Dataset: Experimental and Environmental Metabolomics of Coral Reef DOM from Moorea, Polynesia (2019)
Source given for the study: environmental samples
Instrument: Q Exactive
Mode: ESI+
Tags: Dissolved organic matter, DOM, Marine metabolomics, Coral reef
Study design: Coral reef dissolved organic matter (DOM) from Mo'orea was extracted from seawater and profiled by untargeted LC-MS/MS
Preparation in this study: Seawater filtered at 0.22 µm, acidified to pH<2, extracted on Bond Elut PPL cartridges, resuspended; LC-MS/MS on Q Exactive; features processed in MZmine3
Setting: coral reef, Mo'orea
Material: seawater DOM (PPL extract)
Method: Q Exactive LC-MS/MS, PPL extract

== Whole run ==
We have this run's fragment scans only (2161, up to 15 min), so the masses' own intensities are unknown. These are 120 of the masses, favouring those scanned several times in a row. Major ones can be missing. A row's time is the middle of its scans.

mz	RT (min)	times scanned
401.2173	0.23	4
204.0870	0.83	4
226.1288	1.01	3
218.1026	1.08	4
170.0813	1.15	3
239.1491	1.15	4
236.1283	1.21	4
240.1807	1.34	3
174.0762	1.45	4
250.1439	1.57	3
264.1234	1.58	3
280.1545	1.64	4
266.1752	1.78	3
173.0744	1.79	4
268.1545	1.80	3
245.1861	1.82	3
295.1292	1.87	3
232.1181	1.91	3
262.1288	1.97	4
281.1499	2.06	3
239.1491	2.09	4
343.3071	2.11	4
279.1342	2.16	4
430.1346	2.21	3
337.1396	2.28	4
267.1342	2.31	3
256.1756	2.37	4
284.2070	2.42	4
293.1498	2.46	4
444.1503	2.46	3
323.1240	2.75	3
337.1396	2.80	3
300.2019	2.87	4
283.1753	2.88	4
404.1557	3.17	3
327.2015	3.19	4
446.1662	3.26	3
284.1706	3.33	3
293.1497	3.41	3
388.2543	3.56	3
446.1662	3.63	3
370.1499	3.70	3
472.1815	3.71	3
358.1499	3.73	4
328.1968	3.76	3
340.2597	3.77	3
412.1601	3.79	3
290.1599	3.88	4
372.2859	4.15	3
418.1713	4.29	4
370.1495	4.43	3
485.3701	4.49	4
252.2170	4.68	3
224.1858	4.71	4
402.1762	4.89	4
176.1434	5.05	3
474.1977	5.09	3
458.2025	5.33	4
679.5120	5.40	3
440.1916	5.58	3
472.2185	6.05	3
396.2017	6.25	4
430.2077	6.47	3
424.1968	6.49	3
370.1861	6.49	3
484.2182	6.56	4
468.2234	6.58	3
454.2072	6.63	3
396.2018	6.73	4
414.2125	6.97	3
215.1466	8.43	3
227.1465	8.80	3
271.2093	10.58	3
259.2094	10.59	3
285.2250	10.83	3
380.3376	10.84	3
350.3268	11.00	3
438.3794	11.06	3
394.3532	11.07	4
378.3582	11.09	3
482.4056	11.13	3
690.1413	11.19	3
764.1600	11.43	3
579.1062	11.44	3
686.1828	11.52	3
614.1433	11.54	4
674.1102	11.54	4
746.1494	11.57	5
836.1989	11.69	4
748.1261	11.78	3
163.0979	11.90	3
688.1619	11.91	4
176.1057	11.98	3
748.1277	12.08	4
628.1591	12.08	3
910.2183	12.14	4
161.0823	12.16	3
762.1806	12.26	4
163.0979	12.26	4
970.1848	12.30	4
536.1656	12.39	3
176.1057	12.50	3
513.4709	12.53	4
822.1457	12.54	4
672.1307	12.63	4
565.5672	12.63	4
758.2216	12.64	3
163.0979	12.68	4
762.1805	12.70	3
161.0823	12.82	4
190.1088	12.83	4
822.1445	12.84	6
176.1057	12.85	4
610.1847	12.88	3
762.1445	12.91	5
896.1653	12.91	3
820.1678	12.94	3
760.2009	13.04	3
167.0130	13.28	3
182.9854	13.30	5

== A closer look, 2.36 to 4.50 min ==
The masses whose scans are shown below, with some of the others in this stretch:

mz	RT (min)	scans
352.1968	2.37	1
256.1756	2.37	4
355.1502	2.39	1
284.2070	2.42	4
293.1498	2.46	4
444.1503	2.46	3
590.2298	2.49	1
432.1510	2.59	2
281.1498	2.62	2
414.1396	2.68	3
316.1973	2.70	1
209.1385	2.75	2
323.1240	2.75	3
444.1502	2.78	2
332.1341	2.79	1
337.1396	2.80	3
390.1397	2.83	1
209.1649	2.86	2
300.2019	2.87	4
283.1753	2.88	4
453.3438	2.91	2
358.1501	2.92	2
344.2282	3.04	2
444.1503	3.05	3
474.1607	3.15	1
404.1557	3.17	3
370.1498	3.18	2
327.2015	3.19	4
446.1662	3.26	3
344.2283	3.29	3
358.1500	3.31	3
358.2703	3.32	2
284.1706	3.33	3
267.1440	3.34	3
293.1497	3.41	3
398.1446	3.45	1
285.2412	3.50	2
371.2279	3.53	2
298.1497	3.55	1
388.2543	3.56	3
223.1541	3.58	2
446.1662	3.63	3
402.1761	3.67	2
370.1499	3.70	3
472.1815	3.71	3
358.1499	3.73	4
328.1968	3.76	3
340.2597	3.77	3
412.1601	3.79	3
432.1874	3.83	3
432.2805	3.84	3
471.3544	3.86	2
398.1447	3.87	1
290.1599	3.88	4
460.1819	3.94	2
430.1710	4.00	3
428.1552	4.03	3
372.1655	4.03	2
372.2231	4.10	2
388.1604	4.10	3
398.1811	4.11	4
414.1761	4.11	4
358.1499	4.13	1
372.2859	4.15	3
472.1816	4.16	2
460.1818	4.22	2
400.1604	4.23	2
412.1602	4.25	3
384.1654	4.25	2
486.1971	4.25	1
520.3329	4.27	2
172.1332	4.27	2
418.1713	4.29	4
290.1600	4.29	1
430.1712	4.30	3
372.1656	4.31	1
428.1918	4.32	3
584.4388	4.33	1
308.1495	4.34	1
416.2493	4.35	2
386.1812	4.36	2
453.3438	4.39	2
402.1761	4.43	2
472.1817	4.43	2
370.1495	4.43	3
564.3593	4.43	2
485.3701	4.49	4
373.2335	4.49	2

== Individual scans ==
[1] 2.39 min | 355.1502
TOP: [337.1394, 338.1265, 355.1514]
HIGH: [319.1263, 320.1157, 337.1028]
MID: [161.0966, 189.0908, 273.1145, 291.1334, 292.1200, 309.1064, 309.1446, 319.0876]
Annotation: Composition C16H23N2O7+; not identified further. This ion alone may not settle the call.
Annotated peaks:
161.0966 C11H13O+
189.0908 C12H13O2+
291.1334 C15H19N2O4+ loss of CH2O2 + H2O
309.1446 C15H21N2O5+ loss of CH2O2
337.1394 C16H21N2O6+ loss of H2O
355.1514 C16H23N2O7+ precursor

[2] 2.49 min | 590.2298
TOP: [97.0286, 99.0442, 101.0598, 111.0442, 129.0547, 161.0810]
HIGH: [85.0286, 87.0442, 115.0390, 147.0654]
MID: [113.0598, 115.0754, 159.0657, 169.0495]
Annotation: Tentative composition C22H40NO17+.
Annotated peaks:
85.0286 C4H5O2+
87.0442 C4H7O2+
97.0286 C5H5O2+
99.0442 C5H7O2+
101.0598 C5H9O2+
111.0442 C6H7O2+
113.0598 C6H9O2+
115.0390 C5H7O3+
115.0754 C6H11O2+
129.0547 C6H9O3+
147.0654 C6H11O4+
159.0657 C7H11O4+
161.0810 C7H13O4+
169.0495 C8H9O4+

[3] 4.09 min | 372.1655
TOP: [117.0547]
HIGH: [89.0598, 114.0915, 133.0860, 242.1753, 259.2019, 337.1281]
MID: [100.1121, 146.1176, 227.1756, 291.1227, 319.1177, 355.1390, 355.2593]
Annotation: Composition C17H26NO8+; not identified further.
Annotated peaks:
89.0598 C4H9O2+
117.0547 C5H9O3+
133.0860 C6H13O3+
242.1753 C13H24NO3+
291.1227 C16H19O5+
319.1177 C17H19O6+ loss of 2 H2O + NH3
337.1281 C17H21O7+ loss of H2O + NH3
355.1390 C17H23O8+ loss of NH3

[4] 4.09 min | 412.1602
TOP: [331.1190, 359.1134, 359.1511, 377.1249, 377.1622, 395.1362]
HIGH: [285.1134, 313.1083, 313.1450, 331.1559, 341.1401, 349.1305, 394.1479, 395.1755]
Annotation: Likely formula C19H22O9 ([M+NH4]+, ion C19H26NO9+).
Annotated peaks:
285.1134 C17H17O4+
313.1083 C18H17O5+
331.1190 C18H19O6+
359.1134 C19H19O7+ loss of 2 H2O + NH3
377.1249 C19H21O8+ loss of H2O + NH3

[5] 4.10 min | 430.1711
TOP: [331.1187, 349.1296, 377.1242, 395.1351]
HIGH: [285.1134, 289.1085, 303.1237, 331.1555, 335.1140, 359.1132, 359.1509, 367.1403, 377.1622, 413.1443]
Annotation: Likely formula C19H24O10 ([M+NH4]+, ion C19H28NO10+).
Annotated peaks:
285.1134 C17H17O4+
289.1085 C16H17O5+
303.1237 C17H19O5+
331.1187 C18H19O6+
335.1140 C17H19O7+
349.1296 C18H21O7+
359.1132 C19H19O7+
367.1403 C18H23O8+ loss of CH5NO2
377.1242 C19H21O8+ loss of 2 H2O + NH3
395.1351 C19H23O9+ loss of H2O + NH3
413.1443 C19H25O10+ loss of NH3

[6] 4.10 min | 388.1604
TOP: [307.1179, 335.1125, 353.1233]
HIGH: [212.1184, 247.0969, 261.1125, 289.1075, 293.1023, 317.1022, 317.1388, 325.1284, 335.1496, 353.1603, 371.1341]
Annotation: Likely formula C17H22O9 ([M+NH4]+, ion C17H26NO9+). Likely class: Prenol lipids.
Annotated peaks:
247.0969 C14H15O4+
261.1125 C15H17O4+
289.1075 C16H17O5+
293.1023 C15H17O6+
307.1179 C16H19O6+
317.1022 C17H17O6+
325.1284 C16H21O7+ loss of CH5NO2
335.1125 C17H19O7+ loss of 2 H2O + NH3
353.1233 C17H21O8+ loss of H2O + NH3
371.1341 C17H23O9+ loss of NH3

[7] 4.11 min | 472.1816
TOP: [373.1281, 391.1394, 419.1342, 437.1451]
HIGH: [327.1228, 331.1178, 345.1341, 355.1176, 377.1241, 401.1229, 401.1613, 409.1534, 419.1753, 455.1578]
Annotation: Likely formula C21H26O11 ([M+NH4]+, ion C21H30NO11+).
Annotated peaks:
327.1228 C19H19O5+
331.1178 C18H19O6+
345.1341 C19H21O6+
355.1176 C20H19O6+
373.1281 C20H21O7+
377.1241 C19H21O8+
391.1394 C20H23O8+
401.1229 C21H21O8+
419.1342 C21H23O9+ loss of 2 H2O + NH3
437.1451 C21H25O10+ loss of H2O + NH3

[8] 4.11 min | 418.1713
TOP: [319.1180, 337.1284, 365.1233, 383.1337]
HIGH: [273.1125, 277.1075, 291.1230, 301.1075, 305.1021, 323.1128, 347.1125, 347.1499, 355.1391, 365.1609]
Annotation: Likely formula C18H24O10 ([M+NH4]+, ion C18H28NO10+).
Annotated peaks:
273.1125 C16H17O4+
277.1075 C15H17O5+
291.1230 C16H19O5+
301.1075 C17H17O5+
305.1021 C16H17O6+
319.1180 C17H19O6+
323.1128 C16H19O7+
337.1284 C17H21O7+
347.1125 C18H19O7+
355.1391 C17H23O8+ loss of CH5NO2
365.1233 C18H21O8+ loss of 2 H2O + NH3
383.1337 C18H23O9+ loss of H2O + NH3

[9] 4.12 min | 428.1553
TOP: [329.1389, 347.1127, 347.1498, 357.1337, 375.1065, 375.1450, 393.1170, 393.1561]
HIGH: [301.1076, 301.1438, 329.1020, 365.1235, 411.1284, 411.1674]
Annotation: Likely formula C19H22O10 ([M+NH4]+, ion C19H26NO10+).
Annotated peaks:
301.1076 C17H17O5+
301.1438 C18H21O4+
329.1020 C18H17O6+
347.1127 C18H19O7+
365.1235 C18H21O8+ loss of CH5NO2
375.1065 C19H19O8+ loss of 2 H2O + NH3
393.1170 C19H21O9+ loss of H2O + NH3
411.1284 C19H23O10+ loss of NH3

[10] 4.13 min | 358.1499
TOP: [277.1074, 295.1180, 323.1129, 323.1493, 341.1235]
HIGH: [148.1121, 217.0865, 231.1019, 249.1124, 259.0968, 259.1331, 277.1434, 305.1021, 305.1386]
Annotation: Composition C16H24NO8+; not identified further.
Annotated peaks:
217.0865 C13H13O3+
231.1019 C14H15O3+
249.1124 C14H17O4+
259.0968 C15H15O4+
277.1074 C15H17O5+
295.1180 C15H19O6+ loss of CH5NO2
305.1021 C16H17O6+ loss of 2 H2O + NH3
323.1129 C16H19O7+ loss of H2O + NH3
341.1235 C16H21O8+ loss of NH3

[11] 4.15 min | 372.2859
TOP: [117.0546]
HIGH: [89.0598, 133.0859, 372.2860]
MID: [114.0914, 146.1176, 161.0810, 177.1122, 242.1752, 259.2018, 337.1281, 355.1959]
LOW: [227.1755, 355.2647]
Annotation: Likely formula C19H37N3O4 ([M+H]+, ion C19H38N3O4+).
Annotated peaks:
114.0914 C6H12NO+
117.0546 C5H9O3+
146.1176 C7H16NO2+
161.0810 C7H13O4+
242.1752 C13H24NO3+
259.2018 C13H27N2O3+
372.2860 C19H38N3O4+ precursor
Possible structures for C19H37N3O4 [M+H]+ (probability):
COC(=O)CCCCCNC(=O)CCCCCNC(=O)CCCCCN (in silico): 16%
not listed: 84%

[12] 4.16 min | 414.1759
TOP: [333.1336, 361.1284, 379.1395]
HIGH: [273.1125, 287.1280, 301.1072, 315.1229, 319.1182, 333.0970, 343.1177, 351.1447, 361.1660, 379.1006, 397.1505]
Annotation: Likely formula C19H24O9 ([M+NH4]+, ion C19H28NO9+).
Annotated peaks:
273.1125 C16H17O4+
287.1280 C17H19O4+
301.1072 C17H17O5+
315.1229 C18H19O5+
319.1182 C17H19O6+
333.0970 C17H17O7+
333.1336 C18H21O6+
343.1177 C19H19O6+
351.1447 C18H23O7+ loss of CH5NO2
361.1284 C19H21O7+ loss of 2 H2O + NH3
379.1395 C19H23O8+ loss of H2O + NH3
397.1505 C19H25O9+ loss of NH3

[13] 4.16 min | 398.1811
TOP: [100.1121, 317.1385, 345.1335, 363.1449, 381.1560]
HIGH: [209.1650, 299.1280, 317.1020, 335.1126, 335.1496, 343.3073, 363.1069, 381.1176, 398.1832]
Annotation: Composition C19H28NO8+; not identified further.
Annotated peaks:
299.1280 C18H19O4+
317.1020 C17H17O6+
317.1385 C18H21O5+
335.1126 C17H19O7+
335.1496 C18H23O6+ loss of CH5NO2
345.1335 C19H21O6+ loss of 2 H2O + NH3
363.1449 C19H23O7+ loss of H2O + NH3
381.1560 C19H25O8+ loss of NH3
398.1832 C19H28NO8+ precursor

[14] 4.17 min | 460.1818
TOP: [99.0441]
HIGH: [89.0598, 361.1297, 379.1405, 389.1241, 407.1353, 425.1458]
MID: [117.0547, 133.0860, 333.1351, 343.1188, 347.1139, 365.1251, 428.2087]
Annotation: Likely formula C20H26O11 ([M+NH4]+, ion C20H30NO11+).
Annotated peaks:
89.0598 C4H9O2+
99.0441 C5H7O2+
117.0547 C5H9O3+
133.0860 C6H13O3+
343.1188 C19H19O6+
347.1139 C18H19O7+
361.1297 C19H21O7+
379.1405 C19H23O8+
389.1241 C20H21O8+
407.1353 C20H23O9+ loss of 2 H2O + NH3
425.1458 C20H25O10+ loss of H2O + NH3

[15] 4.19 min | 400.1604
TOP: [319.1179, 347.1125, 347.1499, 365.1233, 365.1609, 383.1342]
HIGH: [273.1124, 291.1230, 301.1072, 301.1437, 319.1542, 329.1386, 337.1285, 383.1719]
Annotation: Likely formula C18H22O9 ([M+NH4]+, ion C18H26NO9+).
Annotated peaks:
273.1124 C16H17O4+
291.1230 C16H19O5+
301.1072 C17H17O5+
319.1179 C17H19O6+
337.1285 C17H21O7+ loss of CH5NO2
347.1125 C18H19O7+ loss of 2 H2O + NH3
365.1233 C18H21O8+ loss of H2O + NH3
383.1342 C18H23O9+ loss of NH3

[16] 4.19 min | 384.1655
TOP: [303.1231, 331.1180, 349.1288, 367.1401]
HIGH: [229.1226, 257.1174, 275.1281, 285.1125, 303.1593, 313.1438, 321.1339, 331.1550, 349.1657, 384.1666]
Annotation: Composition C18H26NO8+; not identified further.
Annotated peaks:
229.1226 C15H17O2+
257.1174 C16H17O3+
275.1281 C16H19O4+
285.1125 C17H17O4+
303.1231 C17H19O5+
321.1339 C17H21O6+ loss of CH5NO2
331.1180 C18H19O6+ loss of 2 H2O + NH3
349.1288 C18H21O7+ loss of H2O + NH3
367.1401 C18H23O8+ loss of NH3
384.1666 C18H26NO8+ precursor

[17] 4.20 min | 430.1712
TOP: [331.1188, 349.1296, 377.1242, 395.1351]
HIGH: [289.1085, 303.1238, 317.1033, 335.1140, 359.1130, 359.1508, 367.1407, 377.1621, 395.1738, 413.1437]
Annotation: Likely formula C19H24O10 ([M+NH4]+, ion C19H28NO10+).
Annotated peaks:
289.1085 C16H17O5+
303.1238 C17H19O5+
317.1033 C17H17O6+
331.1188 C18H19O6+
335.1140 C17H19O7+
349.1296 C18H21O7+
359.1130 C19H19O7+
377.1242 C19H21O8+ loss of 2 H2O + NH3
395.1351 C19H23O9+ loss of H2O + NH3
413.1437 C19H25O10+ loss of NH3

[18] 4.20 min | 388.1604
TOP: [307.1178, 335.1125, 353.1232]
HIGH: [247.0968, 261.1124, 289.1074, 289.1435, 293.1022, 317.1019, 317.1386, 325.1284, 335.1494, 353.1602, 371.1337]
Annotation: Likely formula C17H22O9 ([M+NH4]+, ion C17H26NO9+). Likely class: Prenol lipids.
Annotated peaks:
247.0968 C14H15O4+
261.1124 C15H17O4+
289.1074 C16H17O5+
293.1022 C15H17O6+
307.1178 C16H19O6+
317.1019 C17H17O6+
325.1284 C16H21O7+ loss of CH5NO2
335.1125 C17H19O7+ loss of 2 H2O + NH3
353.1232 C17H21O8+ loss of H2O + NH3
371.1337 C17H23O9+ loss of NH3

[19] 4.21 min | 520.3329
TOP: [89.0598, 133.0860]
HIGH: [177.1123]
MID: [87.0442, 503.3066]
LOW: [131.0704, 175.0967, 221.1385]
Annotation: [M+NH4]+, C22H46O12, O(CCOCCOCCO)CCOCCOCCOCCOCCOCCOCCOCCO, undecaethylene glycol [level 2]. Class: Organic oxygen compounds / Organooxygen compounds.
Annotated peaks:
87.0442 C4H7O2+
89.0598 C4H9O2+ (piece *CCOCCO)
131.0704 C6H11O3+
133.0860 C6H13O3+ (piece *CCOCCOCCO)
175.0967 C8H15O4+
177.1123 C8H17O4+ (piece *CCOCCOCCOCCO)
221.1385 C10H21O5+ (piece *CCOCCOCCOCCOCCO)
503.3066 C22H47O12+ loss of NH3

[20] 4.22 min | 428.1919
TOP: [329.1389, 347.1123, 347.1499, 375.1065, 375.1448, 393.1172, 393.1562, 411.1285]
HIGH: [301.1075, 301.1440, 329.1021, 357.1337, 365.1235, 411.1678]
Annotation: Likely formula C20H26O9 ([M+NH4]+, ion C20H30NO9+).
Annotated peaks:
301.1075 C17H17O5+
301.1440 C18H21O4+
329.1021 C18H17O6+
329.1389 C19H21O5+
347.1123 C18H19O7+
347.1499 C19H23O6+
357.1337 C20H21O6+
365.1235 C18H21O8+
375.1448 C20H23O7+ loss of 2 H2O + NH3
393.1562 C20H25O8+ loss of H2O + NH3

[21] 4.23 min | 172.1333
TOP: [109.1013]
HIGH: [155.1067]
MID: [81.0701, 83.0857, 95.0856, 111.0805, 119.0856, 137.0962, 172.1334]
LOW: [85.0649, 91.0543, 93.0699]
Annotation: Likely formula C9H14O2 ([M+NH4]+, ion C9H18NO2+).
Annotated peaks:
81.0701 C6H9+ loss of C3H9NO2
83.0857 C6H11+ loss of C3H7NO2
95.0856 C7H11+ loss of C2H7NO2
109.1013 C8H13+ loss of CH5NO2
111.0805 C7H11O+ loss of C2H7NO
119.0856 C9H11+ loss of 2 H2O + NH3
137.0962 C9H13O+ loss of H2O + NH3
155.1067 C9H15O2+ loss of NH3
172.1334 C9H18NO2+ precursor

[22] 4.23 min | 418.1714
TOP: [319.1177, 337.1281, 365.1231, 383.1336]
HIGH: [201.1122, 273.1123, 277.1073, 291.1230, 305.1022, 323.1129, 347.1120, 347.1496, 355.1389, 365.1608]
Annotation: Likely formula C18H24O10 ([M+NH4]+, ion C18H28NO10+).
Annotated peaks:
201.1122 C10H17O4+
273.1123 C16H17O4+
277.1073 C15H17O5+
291.1230 C16H19O5+
305.1022 C16H17O6+
319.1177 C17H19O6+
323.1129 C16H19O7+
337.1281 C17H21O7+
347.1120 C18H19O7+
355.1389 C17H23O8+ loss of CH5NO2
365.1231 C18H21O8+ loss of 2 H2O + NH3
383.1336 C18H23O9+ loss of H2O + NH3

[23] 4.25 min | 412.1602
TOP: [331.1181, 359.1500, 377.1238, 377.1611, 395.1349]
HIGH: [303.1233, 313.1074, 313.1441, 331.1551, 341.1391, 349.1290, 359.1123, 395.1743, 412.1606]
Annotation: Likely formula C19H22O9 ([M+NH4]+, ion C19H26NO9+).
Annotated peaks:
303.1233 C17H19O5+
313.1074 C18H17O5+
331.1181 C18H19O6+
349.1290 C18H21O7+ loss of CH5NO2
359.1123 C19H19O7+ loss of 2 H2O + NH3
377.1238 C19H21O8+ loss of H2O + NH3
395.1349 C19H23O9+ loss of NH3
412.1606 C19H26NO9+ precursor

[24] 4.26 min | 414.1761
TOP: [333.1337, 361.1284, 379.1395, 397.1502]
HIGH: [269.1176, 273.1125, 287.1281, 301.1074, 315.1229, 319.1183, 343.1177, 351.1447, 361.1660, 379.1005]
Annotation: Likely formula C19H24O9 ([M+NH4]+, ion C19H28NO9+).
Annotated peaks:
269.1176 C17H17O3+
273.1125 C16H17O4+
287.1281 C17H19O4+
301.1074 C17H17O5+
315.1229 C18H19O5+
319.1183 C17H19O6+
333.1337 C18H21O6+
343.1177 C19H19O6+
351.1447 C18H23O7+ loss of CH5NO2
361.1284 C19H21O7+ loss of 2 H2O + NH3
379.1395 C19H23O8+ loss of H2O + NH3
397.1502 C19H25O9+ loss of NH3

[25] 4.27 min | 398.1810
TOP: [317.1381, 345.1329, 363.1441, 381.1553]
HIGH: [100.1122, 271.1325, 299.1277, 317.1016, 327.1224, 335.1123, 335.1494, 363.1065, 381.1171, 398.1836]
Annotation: Composition C19H28NO8+; not identified further.
Annotated peaks:
271.1325 C17H19O3+
299.1277 C18H19O4+
317.1016 C17H17O6+
317.1381 C18H21O5+
327.1224 C19H19O5+
335.1123 C17H19O7+
335.1494 C18H23O6+ loss of CH5NO2
345.1329 C19H21O6+ loss of 2 H2O + NH3
363.1441 C19H23O7+ loss of H2O + NH3
381.1553 C19H25O8+ loss of NH3
398.1836 C19H28NO8+ precursor

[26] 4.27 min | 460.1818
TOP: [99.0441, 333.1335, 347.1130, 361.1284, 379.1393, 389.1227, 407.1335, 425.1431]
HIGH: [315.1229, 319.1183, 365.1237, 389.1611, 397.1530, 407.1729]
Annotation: Likely formula C20H26O11 ([M+NH4]+, ion C20H30NO11+).
Annotated peaks:
99.0441 C5H7O2+
315.1229 C18H19O5+
319.1183 C17H19O6+
333.1335 C18H21O6+
347.1130 C18H19O7+
361.1284 C19H21O7+
365.1237 C18H21O8+
379.1393 C19H23O8+
389.1227 C20H21O8+
407.1335 C20H23O9+ loss of 2 H2O + NH3
425.1431 C20H25O10+ loss of H2O + NH3

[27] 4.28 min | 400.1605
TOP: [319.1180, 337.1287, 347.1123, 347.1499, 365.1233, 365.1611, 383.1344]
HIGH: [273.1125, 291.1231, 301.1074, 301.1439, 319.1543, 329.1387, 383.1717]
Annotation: Likely formula C18H22O9 ([M+NH4]+, ion C18H26NO9+).
Annotated peaks:
273.1125 C16H17O4+
291.1231 C16H19O5+
301.1074 C17H17O5+
319.1180 C17H19O6+
337.1287 C17H21O7+ loss of CH5NO2
347.1123 C18H19O7+ loss of 2 H2O + NH3
365.1233 C18H21O8+ loss of H2O + NH3
383.1344 C18H23O9+ loss of NH3

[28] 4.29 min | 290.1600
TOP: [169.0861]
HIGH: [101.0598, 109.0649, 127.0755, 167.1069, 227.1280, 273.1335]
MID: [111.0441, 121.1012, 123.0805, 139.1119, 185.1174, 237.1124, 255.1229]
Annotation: Composition C13H24NO6+; not identified further.
Annotated peaks:
101.0598 C5H9O2+
109.0649 C7H9O+
111.0441 C6H7O2+
121.1012 C9H13+
123.0805 C8H11O+
127.0755 C7H11O2+
139.1119 C9H15O+
167.1069 C10H15O2+
169.0861 C9H13O3+
185.1174 C10H17O3+
227.1280 C12H19O4+ loss of CH5NO2
237.1124 C13H17O4+ loss of 2 H2O + NH3
255.1229 C13H19O5+ loss of H2O + NH3
273.1335 C13H21O6+ loss of NH3

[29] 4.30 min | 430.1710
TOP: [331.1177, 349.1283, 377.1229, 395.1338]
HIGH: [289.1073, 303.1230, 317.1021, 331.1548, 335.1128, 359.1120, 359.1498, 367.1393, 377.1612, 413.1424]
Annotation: Likely formula C19H24O10 ([M+NH4]+, ion C19H28NO10+).
Annotated peaks:
289.1073 C16H17O5+
303.1230 C17H19O5+
317.1021 C17H17O6+
331.1177 C18H19O6+
335.1128 C17H19O7+
349.1283 C18H21O7+
359.1120 C19H19O7+
367.1393 C18H23O8+ loss of CH5NO2
377.1229 C19H21O8+ loss of 2 H2O + NH3
395.1338 C19H23O9+ loss of H2O + NH3

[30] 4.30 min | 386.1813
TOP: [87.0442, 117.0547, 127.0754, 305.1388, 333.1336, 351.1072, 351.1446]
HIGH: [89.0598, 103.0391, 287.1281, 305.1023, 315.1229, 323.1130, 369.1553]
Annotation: Likely formula C18H24O8 ([M+NH4]+, ion C18H28NO8+).
Annotated peaks:
87.0442 C4H7O2+
89.0598 C4H9O2+
103.0391 C4H7O3+
117.0547 C5H9O3+
127.0754 C7H11O2+
287.1281 C17H19O4+
305.1023 C16H17O6+
305.1388 C17H21O5+
315.1229 C18H19O5+
323.1130 C16H19O7+
333.1336 C18H21O6+ loss of 2 H2O + NH3
351.1446 C18H23O7+ loss of H2O + NH3
369.1553 C18H25O8+ loss of NH3

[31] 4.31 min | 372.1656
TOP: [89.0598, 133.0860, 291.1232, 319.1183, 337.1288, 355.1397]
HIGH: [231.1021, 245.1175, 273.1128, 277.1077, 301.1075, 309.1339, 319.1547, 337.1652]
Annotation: Likely formula C17H22O8 ([M+NH4]+, ion C17H26NO8+).
Annotated peaks:
89.0598 C4H9O2+
133.0860 C6H13O3+
231.1021 C14H15O3+
245.1175 C15H17O3+
273.1128 C16H17O4+
277.1077 C15H17O5+
291.1232 C16H19O5+
301.1075 C17H17O5+
309.1339 C16H21O6+ loss of CH5NO2
319.1183 C17H19O6+ loss of 2 H2O + NH3
337.1288 C17H21O7+ loss of H2O + NH3
355.1397 C17H23O8+ loss of NH3

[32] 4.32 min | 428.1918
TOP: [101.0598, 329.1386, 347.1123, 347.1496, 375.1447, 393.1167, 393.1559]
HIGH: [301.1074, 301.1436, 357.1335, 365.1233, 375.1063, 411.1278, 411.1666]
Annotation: Likely formula C20H26O9 ([M+NH4]+, ion C20H30NO9+).
Annotated peaks:
101.0598 C5H9O2+
301.1074 C17H17O5+
301.1436 C18H21O4+
329.1386 C19H21O5+
347.1123 C18H19O7+
347.1496 C19H23O6+
357.1335 C20H21O6+
365.1233 C18H21O8+
375.1447 C20H23O7+ loss of 2 H2O + NH3
393.1559 C20H25O8+ loss of H2O + NH3
411.1666 C20H27O9+ loss of NH3

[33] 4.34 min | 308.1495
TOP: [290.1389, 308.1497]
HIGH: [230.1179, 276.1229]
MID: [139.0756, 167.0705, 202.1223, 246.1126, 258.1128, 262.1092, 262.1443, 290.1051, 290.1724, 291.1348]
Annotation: Likely formula C16H21NO5 ([M+H]+, ion C16H22NO5+).
Annotated peaks:
139.0756 C8H11O2+
167.0705 C9H11O3+
202.1223 C13H16NO+
230.1179 C14H16NO2+ loss of C2H6O3
246.1126 C14H16NO3+ loss of C2H6O2
258.1128 C15H16NO3+
262.1443 C15H20NO3+ loss of CH2O2
276.1229 C15H18NO4+ loss of CH4O
290.1389 C16H20NO4+ loss of H2O
308.1497 C16H22NO5+ precursor

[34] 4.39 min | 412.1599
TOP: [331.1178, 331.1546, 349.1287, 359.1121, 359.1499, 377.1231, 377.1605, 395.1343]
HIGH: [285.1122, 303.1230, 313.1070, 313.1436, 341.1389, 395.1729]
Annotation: Likely formula C19H22O9 ([M+NH4]+, ion C19H26NO9+).
Annotated peaks:
285.1122 C17H17O4+
303.1230 C17H19O5+
313.1070 C18H17O5+
331.1178 C18H19O6+
349.1287 C18H21O7+ loss of CH5NO2
359.1121 C19H19O7+ loss of 2 H2O + NH3
377.1231 C19H21O8+ loss of H2O + NH3
395.1343 C19H23O9+ loss of NH3

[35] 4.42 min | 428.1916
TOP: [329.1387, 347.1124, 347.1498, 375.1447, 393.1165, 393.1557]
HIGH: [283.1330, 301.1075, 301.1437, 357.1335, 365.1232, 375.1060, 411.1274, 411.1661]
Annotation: Likely formula C20H26O9 ([M+NH4]+, ion C20H30NO9+).
Annotated peaks:
283.1330 C18H19O3+
301.1075 C17H17O5+
301.1437 C18H21O4+
329.1387 C19H21O5+
347.1124 C18H19O7+
347.1498 C19H23O6+
357.1335 C20H21O6+
365.1232 C18H21O8+
375.1447 C20H23O7+ loss of 2 H2O + NH3
393.1557 C20H25O8+ loss of H2O + NH3
411.1661 C20H27O9+ loss of NH3

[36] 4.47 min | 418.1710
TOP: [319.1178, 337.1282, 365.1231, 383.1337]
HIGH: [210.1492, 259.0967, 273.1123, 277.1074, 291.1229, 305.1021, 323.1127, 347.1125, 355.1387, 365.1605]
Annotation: Composition C18H28NO10+; not identified further.
Annotated peaks:
210.1492 C12H20NO2+
259.0967 C15H15O4+
273.1123 C16H17O4+
277.1074 C15H17O5+
291.1229 C16H19O5+
305.1021 C16H17O6+
319.1178 C17H19O6+
323.1127 C16H19O7+
337.1282 C17H21O7+
347.1125 C18H19O7+
355.1387 C17H23O8+ loss of CH5NO2
365.1231 C18H21O8+ loss of 2 H2O + NH3
383.1337 C18H23O9+ loss of H2O + NH3

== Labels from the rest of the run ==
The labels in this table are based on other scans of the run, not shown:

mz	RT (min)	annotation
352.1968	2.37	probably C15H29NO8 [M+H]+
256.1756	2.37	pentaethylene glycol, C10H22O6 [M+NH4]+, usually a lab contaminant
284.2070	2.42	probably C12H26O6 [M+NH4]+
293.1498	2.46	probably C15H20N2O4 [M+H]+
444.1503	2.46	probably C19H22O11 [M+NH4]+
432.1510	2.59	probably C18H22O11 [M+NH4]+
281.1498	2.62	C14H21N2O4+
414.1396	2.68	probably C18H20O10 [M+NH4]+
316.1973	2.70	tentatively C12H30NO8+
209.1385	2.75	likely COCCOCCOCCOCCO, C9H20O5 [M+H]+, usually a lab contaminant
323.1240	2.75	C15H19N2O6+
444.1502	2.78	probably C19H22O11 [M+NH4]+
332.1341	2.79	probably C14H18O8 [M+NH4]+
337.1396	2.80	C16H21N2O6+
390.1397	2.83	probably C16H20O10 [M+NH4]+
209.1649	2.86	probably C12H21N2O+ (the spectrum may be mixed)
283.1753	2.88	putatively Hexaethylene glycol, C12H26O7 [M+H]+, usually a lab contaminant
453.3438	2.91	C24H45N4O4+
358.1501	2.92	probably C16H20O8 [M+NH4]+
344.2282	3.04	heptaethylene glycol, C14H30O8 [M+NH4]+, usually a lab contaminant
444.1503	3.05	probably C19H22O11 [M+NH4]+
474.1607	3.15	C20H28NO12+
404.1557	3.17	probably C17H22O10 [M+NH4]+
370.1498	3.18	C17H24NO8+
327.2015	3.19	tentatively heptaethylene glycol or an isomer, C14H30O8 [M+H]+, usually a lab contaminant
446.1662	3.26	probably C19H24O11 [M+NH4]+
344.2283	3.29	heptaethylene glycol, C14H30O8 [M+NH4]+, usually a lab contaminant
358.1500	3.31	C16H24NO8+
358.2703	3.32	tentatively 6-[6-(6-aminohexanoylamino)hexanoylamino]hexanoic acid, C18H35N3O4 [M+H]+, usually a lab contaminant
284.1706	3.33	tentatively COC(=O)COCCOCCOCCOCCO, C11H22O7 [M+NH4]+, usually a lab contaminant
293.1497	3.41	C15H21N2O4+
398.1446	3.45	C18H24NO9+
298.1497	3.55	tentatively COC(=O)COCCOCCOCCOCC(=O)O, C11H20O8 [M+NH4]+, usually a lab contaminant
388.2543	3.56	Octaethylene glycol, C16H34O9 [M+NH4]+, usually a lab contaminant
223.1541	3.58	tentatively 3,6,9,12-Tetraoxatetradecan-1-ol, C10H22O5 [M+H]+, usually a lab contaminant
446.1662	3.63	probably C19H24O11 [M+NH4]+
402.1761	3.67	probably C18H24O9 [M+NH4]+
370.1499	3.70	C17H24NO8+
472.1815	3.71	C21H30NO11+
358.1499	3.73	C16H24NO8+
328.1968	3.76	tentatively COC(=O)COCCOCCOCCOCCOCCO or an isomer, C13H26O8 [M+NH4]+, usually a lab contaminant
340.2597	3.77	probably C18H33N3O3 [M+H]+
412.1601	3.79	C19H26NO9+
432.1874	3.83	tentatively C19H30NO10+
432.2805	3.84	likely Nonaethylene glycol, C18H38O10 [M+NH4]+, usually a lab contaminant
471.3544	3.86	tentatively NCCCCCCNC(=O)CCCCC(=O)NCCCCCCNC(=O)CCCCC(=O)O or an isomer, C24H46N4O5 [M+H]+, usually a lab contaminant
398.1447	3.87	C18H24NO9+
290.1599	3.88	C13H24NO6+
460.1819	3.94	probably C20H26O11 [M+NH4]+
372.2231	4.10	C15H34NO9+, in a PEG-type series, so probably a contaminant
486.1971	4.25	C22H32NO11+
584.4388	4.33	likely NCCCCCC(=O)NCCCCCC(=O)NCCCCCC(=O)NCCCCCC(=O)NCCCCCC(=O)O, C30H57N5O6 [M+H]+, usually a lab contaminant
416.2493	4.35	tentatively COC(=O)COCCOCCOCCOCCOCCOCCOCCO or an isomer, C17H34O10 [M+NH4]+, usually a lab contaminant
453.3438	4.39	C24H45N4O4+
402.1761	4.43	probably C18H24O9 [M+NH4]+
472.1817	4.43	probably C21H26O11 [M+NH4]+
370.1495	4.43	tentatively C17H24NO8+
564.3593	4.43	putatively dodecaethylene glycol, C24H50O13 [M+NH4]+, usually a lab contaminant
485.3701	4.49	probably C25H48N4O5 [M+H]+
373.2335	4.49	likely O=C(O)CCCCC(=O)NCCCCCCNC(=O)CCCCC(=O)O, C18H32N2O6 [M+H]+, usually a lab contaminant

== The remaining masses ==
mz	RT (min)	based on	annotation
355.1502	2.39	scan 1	probably C16H23N2O7+
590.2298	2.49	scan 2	tentatively C22H40NO17+
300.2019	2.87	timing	probably [M+NH4]+ of the molecule that gives 283.1753 (putatively Hexaethylene glycol), usually a lab contaminant
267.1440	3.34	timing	probably [M+H]+ of the molecule that gives 284.1706 (tentatively COC(=O)COCCOCCOCCOCCO), usually a lab contaminant
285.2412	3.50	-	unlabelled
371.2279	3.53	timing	probably [M+H]+ of the molecule that gives 388.2543 (Octaethylene glycol), usually a lab contaminant
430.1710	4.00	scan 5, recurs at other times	probably C19H24O10 [M+NH4]+ (perhaps background, or a peak's tail)
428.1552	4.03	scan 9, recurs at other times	probably C19H22O10 [M+NH4]+ (perhaps background, or a peak's tail)
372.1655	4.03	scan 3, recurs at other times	C17H26NO8+ (perhaps background, or a peak's tail)
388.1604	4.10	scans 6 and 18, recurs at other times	probably C17H22O9 [M+NH4]+ (perhaps background, or a peak's tail)
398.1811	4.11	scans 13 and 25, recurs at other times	C19H28NO8+ (perhaps background, or a peak's tail)
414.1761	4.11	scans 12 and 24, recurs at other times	probably C19H24O9 [M+NH4]+ (perhaps background, or a peak's tail)
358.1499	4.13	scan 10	C16H24NO8+
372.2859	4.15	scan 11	probably C19H37N3O4 [M+H]+
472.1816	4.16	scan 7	probably C21H26O11 [M+NH4]+
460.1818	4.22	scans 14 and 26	probably C20H26O11 [M+NH4]+
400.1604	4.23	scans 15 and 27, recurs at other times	probably C18H22O9 [M+NH4]+ (perhaps background, or a peak's tail)
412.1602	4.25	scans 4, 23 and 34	probably C19H22O9 [M+NH4]+
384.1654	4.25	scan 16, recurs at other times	C18H26NO8+ (perhaps background, or a peak's tail)
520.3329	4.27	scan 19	putatively undecaethylene glycol, C22H46O12 [M+NH4]+, usually a lab contaminant
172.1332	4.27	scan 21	probably C9H14O2 [M+NH4]+
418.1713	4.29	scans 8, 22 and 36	probably C18H24O10 [M+NH4]+
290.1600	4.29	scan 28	C13H24NO6+
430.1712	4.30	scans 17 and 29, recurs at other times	probably C19H24O10 [M+NH4]+ (perhaps background, or a peak's tail)
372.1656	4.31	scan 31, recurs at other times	probably C17H22O8 [M+NH4]+ (perhaps background, or a peak's tail)
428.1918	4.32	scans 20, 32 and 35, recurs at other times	probably C20H26O9 [M+NH4]+ (perhaps background, or a peak's tail)
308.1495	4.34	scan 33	probably C16H21NO5 [M+H]+
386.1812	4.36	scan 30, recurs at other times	probably C18H24O8 [M+NH4]+ (perhaps background, or a peak's tail)

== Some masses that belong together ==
- At 2.88 min, 2 masses probably come from one molecule, putatively Hexaethylene glycol (C12H26O7), usually a lab contaminant: 283.1753 [M+H]+ and 300.2019 [M+NH4]+.
- At 3.33 min, 2 masses probably come from one molecule, tentatively COC(=O)COCCOCCOCCOCCO (C11H22O7), usually a lab contaminant: 284.1706 [M+NH4]+ and 267.1440 [M+H]+.
- At 3.56 min, 2 masses probably come from one molecule, Octaethylene glycol (C16H34O9), usually a lab contaminant: 388.2543 [M+NH4]+ and 371.2279 [M+H]+.